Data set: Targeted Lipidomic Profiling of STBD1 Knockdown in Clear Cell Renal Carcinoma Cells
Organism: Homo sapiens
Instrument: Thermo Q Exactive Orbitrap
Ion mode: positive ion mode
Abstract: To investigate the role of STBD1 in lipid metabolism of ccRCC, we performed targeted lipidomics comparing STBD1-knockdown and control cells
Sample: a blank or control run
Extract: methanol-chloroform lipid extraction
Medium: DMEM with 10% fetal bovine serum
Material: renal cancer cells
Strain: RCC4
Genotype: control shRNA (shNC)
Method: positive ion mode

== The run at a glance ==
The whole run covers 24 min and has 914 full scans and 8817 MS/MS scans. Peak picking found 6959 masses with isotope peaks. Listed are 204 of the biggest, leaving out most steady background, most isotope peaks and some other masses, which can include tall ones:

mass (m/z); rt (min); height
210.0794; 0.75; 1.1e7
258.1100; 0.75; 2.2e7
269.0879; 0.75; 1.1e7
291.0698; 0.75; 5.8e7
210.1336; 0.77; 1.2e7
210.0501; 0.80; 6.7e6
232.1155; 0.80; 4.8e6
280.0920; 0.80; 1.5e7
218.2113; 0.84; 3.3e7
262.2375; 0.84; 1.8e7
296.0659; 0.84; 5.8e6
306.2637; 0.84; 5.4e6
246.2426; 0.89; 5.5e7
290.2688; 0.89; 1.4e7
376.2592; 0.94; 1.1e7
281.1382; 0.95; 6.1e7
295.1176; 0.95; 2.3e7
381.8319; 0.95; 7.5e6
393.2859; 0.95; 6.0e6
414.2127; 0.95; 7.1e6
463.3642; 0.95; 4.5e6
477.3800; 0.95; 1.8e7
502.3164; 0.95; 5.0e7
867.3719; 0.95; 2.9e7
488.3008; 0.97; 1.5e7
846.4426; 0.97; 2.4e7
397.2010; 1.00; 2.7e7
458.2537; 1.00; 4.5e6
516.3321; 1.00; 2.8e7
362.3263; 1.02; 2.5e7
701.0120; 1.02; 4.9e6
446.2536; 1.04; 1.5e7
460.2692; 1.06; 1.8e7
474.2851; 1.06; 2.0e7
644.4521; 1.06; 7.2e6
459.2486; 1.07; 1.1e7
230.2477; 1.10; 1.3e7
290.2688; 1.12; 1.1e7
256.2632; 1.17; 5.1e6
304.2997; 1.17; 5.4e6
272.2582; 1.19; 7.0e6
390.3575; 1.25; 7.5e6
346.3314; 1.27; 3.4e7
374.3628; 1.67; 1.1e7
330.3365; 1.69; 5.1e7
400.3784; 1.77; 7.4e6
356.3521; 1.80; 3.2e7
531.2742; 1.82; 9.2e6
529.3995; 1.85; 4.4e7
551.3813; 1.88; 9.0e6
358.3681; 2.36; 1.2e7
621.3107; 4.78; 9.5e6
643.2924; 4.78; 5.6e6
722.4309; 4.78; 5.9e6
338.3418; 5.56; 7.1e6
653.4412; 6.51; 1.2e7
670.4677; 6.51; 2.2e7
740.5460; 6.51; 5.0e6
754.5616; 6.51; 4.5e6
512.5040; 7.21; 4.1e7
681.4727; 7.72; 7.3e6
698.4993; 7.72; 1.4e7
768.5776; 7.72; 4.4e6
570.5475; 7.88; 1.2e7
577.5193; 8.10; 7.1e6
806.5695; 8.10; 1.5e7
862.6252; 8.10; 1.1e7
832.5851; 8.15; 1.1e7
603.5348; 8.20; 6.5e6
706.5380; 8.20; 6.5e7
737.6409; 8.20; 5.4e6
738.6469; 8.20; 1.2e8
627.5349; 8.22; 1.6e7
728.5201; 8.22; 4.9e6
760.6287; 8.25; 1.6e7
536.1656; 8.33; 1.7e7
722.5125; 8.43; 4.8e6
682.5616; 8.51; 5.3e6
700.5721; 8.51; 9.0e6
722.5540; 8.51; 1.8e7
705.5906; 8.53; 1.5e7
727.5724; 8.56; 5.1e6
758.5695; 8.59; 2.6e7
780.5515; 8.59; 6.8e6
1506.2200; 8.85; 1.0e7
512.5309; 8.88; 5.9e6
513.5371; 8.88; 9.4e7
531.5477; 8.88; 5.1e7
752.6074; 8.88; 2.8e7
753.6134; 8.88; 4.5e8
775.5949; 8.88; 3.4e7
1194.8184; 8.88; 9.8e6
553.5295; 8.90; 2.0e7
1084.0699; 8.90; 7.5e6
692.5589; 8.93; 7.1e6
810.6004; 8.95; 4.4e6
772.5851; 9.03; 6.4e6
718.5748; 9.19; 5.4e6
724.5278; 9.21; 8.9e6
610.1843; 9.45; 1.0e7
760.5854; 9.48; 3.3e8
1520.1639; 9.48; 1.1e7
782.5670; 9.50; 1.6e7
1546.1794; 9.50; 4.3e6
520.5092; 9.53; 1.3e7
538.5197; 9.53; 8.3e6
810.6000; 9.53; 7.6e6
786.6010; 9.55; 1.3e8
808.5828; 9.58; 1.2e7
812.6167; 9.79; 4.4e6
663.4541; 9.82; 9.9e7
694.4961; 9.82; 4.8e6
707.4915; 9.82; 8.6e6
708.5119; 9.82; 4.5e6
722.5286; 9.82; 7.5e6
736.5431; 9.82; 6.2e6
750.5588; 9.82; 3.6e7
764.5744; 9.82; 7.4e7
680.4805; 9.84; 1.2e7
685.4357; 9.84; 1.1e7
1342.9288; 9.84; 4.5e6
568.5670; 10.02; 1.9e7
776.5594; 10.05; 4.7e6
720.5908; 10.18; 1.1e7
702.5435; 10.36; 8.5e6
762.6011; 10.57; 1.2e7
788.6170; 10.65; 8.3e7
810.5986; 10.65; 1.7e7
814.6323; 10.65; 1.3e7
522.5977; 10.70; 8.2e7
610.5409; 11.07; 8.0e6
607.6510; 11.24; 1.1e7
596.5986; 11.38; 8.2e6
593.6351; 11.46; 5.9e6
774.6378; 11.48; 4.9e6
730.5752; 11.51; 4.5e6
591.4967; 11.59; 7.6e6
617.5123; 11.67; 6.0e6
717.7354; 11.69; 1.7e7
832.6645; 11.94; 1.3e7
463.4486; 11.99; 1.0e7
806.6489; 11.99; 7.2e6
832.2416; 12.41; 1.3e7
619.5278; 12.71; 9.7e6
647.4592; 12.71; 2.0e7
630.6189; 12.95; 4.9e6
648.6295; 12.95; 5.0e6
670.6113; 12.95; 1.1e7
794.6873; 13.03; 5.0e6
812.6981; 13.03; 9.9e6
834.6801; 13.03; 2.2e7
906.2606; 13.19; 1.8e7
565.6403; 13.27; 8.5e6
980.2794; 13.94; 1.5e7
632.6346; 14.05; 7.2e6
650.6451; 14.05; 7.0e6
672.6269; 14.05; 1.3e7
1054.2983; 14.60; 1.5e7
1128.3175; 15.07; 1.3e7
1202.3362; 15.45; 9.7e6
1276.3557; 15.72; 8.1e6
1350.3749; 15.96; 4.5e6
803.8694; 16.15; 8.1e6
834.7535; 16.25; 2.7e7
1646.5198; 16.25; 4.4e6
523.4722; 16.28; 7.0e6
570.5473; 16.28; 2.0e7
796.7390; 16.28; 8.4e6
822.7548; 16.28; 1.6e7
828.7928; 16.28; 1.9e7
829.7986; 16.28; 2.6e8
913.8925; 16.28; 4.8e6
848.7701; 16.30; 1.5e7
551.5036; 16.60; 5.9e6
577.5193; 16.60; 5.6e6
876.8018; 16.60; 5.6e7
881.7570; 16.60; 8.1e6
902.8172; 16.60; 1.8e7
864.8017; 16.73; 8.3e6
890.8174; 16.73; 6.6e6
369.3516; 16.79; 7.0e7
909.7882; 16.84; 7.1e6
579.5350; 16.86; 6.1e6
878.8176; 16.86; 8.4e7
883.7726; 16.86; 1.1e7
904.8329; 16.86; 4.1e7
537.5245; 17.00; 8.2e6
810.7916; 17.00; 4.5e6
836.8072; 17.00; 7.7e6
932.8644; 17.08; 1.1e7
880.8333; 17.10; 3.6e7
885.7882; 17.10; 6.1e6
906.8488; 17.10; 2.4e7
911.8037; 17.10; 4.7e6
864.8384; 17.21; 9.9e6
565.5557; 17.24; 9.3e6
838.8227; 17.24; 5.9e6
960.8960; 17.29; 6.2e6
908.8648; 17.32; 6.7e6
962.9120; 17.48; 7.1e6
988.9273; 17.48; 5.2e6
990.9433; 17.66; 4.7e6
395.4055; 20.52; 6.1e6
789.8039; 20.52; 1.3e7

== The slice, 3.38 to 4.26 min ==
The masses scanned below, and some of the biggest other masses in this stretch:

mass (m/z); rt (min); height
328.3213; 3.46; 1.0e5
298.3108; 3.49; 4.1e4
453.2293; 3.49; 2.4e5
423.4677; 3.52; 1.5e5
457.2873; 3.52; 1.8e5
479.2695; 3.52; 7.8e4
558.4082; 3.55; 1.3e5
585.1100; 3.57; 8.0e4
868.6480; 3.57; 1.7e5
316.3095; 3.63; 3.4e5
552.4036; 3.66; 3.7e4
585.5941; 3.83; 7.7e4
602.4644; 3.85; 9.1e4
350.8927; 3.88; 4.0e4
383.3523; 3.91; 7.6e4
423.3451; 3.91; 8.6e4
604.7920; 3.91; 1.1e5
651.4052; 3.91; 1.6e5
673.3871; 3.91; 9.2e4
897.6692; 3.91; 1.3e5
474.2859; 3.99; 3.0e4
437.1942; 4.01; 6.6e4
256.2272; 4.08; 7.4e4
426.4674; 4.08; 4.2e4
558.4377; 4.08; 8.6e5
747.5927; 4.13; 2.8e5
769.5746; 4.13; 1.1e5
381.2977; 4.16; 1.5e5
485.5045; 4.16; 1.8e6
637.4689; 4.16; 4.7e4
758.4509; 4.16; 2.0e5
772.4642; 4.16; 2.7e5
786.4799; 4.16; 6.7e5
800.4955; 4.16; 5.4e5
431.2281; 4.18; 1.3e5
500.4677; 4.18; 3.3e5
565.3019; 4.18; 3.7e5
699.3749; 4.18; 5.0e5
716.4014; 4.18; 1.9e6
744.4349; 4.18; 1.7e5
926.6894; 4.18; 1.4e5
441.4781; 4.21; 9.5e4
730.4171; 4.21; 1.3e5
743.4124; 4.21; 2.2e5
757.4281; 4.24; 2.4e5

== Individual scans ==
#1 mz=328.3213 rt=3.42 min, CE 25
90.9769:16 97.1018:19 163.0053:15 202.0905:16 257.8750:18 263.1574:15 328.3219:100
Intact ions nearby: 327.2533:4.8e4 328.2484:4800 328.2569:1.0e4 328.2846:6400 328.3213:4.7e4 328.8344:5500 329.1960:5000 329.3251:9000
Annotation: Composition C20H42NO2+; not identified further.

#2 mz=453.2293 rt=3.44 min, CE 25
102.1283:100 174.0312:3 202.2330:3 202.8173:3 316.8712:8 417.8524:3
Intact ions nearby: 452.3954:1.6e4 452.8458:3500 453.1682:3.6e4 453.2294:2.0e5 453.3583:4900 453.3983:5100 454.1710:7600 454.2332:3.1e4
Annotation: By mass alone: 102.1283 C6H16N+. Candidate ion formulas, none certain: C28H29N4O2+ 0.10. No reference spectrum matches.

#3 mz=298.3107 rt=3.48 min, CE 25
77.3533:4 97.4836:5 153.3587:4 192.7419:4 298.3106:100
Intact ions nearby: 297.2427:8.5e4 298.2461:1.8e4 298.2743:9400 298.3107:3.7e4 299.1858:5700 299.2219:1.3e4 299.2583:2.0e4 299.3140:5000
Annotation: Tentative composition C19H40NO+. This scan alone may not settle the call.

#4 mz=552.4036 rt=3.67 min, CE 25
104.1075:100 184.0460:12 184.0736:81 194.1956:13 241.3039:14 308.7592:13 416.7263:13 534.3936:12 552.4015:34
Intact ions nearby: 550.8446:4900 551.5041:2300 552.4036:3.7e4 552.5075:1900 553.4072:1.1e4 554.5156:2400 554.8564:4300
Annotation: [M+H]+ of LPC 20:0, C28H58NO7P (rule-based lipid annotation).
Peak assignments:
104.1075: C5H14NO+
184.0736: C5H15NO4P+
534.3936: C28H57NO6P+ loss of H2O
552.4015: C28H59NO7P+ precursor

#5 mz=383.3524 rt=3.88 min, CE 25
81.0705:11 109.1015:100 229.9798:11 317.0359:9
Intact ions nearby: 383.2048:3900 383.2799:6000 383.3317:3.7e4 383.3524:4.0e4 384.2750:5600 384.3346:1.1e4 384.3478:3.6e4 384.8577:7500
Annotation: Composition C24H47O3+; not identified further.
Peak assignments:
81.0705: C6H9+
109.1015: C8H13+
Possible structures for C24H46O3 [M+H]+ (probability):
CCCCCCCCCCCCCCCC(=O)OC(C)C1CCC(O)CC1 (in silico), p=11%
4-(oxolan-2-yl)butan-2-yl hexadecanoate, CCCCCCCCCCCCCCCC(=O)OC(C)CCC1CCCO1, p=7%
none of these, p=82%

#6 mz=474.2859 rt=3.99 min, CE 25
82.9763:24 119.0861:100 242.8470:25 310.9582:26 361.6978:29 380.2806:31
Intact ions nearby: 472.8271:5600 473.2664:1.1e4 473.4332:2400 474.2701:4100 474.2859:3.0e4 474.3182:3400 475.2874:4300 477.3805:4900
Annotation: By mass alone: 119.0861 C9H11+. Candidate ion formulas, none certain: C27H40NO6+ 0.27. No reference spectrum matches.

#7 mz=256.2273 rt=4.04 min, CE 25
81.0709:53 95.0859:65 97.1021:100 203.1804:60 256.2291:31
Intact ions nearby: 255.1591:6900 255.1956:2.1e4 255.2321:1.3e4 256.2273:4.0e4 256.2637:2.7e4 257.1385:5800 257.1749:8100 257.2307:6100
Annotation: Composition C15H30NO2+; not identified further.
Peak assignments:
81.0709: C6H9+
95.0859: C7H11+
97.1021: C7H13+
203.1804: C15H23+ loss of 2 H2O + NH3
256.2291: C15H30NO2+ precursor

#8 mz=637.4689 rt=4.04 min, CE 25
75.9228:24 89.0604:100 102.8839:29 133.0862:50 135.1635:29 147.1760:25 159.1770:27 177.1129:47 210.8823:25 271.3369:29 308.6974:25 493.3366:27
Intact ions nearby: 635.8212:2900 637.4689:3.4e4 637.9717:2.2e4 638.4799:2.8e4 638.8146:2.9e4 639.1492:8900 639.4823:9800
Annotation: By mass alone: 133.0862 C6H13O3+, 89.0604 C4H9O2+. Commonly read as 133.0862 (polyethylene glycol unit), 89.0604 (polyethylene glycol unit), though other structures fit. Candidate ion formulas, none certain: C37H65O8+ 0.13. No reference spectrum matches.

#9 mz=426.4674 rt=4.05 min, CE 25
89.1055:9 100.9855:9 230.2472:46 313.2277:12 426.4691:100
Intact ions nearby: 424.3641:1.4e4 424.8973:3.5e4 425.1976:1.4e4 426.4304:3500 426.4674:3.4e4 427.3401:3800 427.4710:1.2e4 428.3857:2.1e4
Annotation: Composition C28H60NO+; not identified further. This scan alone may not settle the call.

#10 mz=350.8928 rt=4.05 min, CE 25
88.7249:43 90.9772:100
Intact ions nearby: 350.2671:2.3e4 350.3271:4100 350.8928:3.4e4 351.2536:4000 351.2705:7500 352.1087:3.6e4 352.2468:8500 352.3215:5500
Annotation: Likely inorganic or metal-containing ion. This scan alone may not settle the call.

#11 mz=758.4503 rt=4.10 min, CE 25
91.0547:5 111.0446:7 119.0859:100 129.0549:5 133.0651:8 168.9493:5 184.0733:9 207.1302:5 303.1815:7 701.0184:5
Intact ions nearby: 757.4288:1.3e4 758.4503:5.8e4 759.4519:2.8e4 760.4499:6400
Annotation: By mass alone: 133.0651 C9H9O+, 119.0859 C9H11+, 111.0446 C6H7O2+. Formula: undetermined. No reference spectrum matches.

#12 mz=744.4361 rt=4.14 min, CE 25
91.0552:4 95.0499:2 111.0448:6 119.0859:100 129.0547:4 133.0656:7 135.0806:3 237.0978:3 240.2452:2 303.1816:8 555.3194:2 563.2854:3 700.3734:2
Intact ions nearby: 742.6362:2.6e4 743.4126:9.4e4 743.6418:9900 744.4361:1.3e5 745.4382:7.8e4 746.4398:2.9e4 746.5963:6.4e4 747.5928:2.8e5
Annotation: By mass alone: 119.0859 C9H11+, 111.0448 C6H7O2+. Formula: undetermined. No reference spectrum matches.

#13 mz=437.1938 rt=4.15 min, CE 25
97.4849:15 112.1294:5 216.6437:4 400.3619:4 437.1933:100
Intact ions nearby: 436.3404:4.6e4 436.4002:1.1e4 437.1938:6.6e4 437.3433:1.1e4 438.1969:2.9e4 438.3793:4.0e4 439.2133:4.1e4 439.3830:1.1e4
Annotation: Tentative composition C24H30NaO6+. This ion alone may not settle the call.

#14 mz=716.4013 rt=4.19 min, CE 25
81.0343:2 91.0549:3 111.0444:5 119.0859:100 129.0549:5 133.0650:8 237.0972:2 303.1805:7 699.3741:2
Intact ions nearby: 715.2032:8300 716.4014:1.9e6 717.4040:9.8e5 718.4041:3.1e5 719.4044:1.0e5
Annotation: By mass alone: 133.0650 C9H9O+, 119.0859 C9H11+. Formula: undetermined. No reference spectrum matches.

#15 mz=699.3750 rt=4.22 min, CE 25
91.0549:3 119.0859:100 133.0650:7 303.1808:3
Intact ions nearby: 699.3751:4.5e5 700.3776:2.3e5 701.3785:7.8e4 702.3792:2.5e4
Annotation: By mass alone: 133.0650 C9H9O+, 119.0859 C9H11+. Candidate ion formulas, none certain: C38H50F3N4O5+ 0.39. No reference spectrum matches.

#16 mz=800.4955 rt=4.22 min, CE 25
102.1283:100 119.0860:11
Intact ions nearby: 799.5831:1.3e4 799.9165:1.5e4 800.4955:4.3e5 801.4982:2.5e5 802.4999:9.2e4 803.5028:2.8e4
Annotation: By mass alone: 119.0860 C9H11+, 102.1283 C6H16N+. Formula: undetermined. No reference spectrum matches.

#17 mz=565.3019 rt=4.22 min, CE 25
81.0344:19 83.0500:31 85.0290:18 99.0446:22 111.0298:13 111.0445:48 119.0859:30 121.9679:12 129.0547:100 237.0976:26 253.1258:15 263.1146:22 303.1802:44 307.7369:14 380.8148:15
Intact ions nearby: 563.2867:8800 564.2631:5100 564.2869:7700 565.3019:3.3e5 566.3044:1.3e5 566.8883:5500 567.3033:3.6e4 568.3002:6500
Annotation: By mass alone: 119.0859 C9H11+, 111.0445 C6H7O2+, 99.0446 C5H7O2+, 85.0290 C4H5O2+, 83.0500 C5H7O+, 81.0344 C5H5O+. Formula: undetermined. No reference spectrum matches.

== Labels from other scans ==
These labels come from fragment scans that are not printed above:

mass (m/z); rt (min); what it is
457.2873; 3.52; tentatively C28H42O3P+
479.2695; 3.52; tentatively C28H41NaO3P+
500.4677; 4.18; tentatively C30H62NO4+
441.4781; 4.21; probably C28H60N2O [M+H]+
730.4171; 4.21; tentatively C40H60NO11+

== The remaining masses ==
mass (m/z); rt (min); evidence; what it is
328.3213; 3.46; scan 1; probably C20H42NO2+
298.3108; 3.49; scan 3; tentatively C19H40NO+
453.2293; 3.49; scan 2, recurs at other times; no label (perhaps background, or a peak's tail)
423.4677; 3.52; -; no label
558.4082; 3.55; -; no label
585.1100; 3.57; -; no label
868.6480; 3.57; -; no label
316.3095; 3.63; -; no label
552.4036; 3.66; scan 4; LPC 20:0, C28H58NO7P [M+H]+
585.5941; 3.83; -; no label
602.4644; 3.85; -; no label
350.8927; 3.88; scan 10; probably an inorganic or metal-containing ion
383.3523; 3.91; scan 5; C24H47O3+
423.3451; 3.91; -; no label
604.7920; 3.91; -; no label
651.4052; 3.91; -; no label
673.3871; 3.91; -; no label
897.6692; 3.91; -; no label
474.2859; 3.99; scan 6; no label
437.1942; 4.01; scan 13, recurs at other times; tentatively C24H30NaO6+ (perhaps background, or a peak's tail)
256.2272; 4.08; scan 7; C15H30NO2+
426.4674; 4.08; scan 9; probably C28H60NO+
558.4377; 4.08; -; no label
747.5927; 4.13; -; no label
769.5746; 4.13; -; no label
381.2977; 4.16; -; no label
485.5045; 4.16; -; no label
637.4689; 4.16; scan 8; no label
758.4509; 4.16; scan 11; no label
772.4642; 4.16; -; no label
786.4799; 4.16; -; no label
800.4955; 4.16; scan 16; no label
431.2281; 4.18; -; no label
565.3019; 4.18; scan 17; no label
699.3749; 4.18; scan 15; no label
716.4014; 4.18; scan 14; no label
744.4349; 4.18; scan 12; no label
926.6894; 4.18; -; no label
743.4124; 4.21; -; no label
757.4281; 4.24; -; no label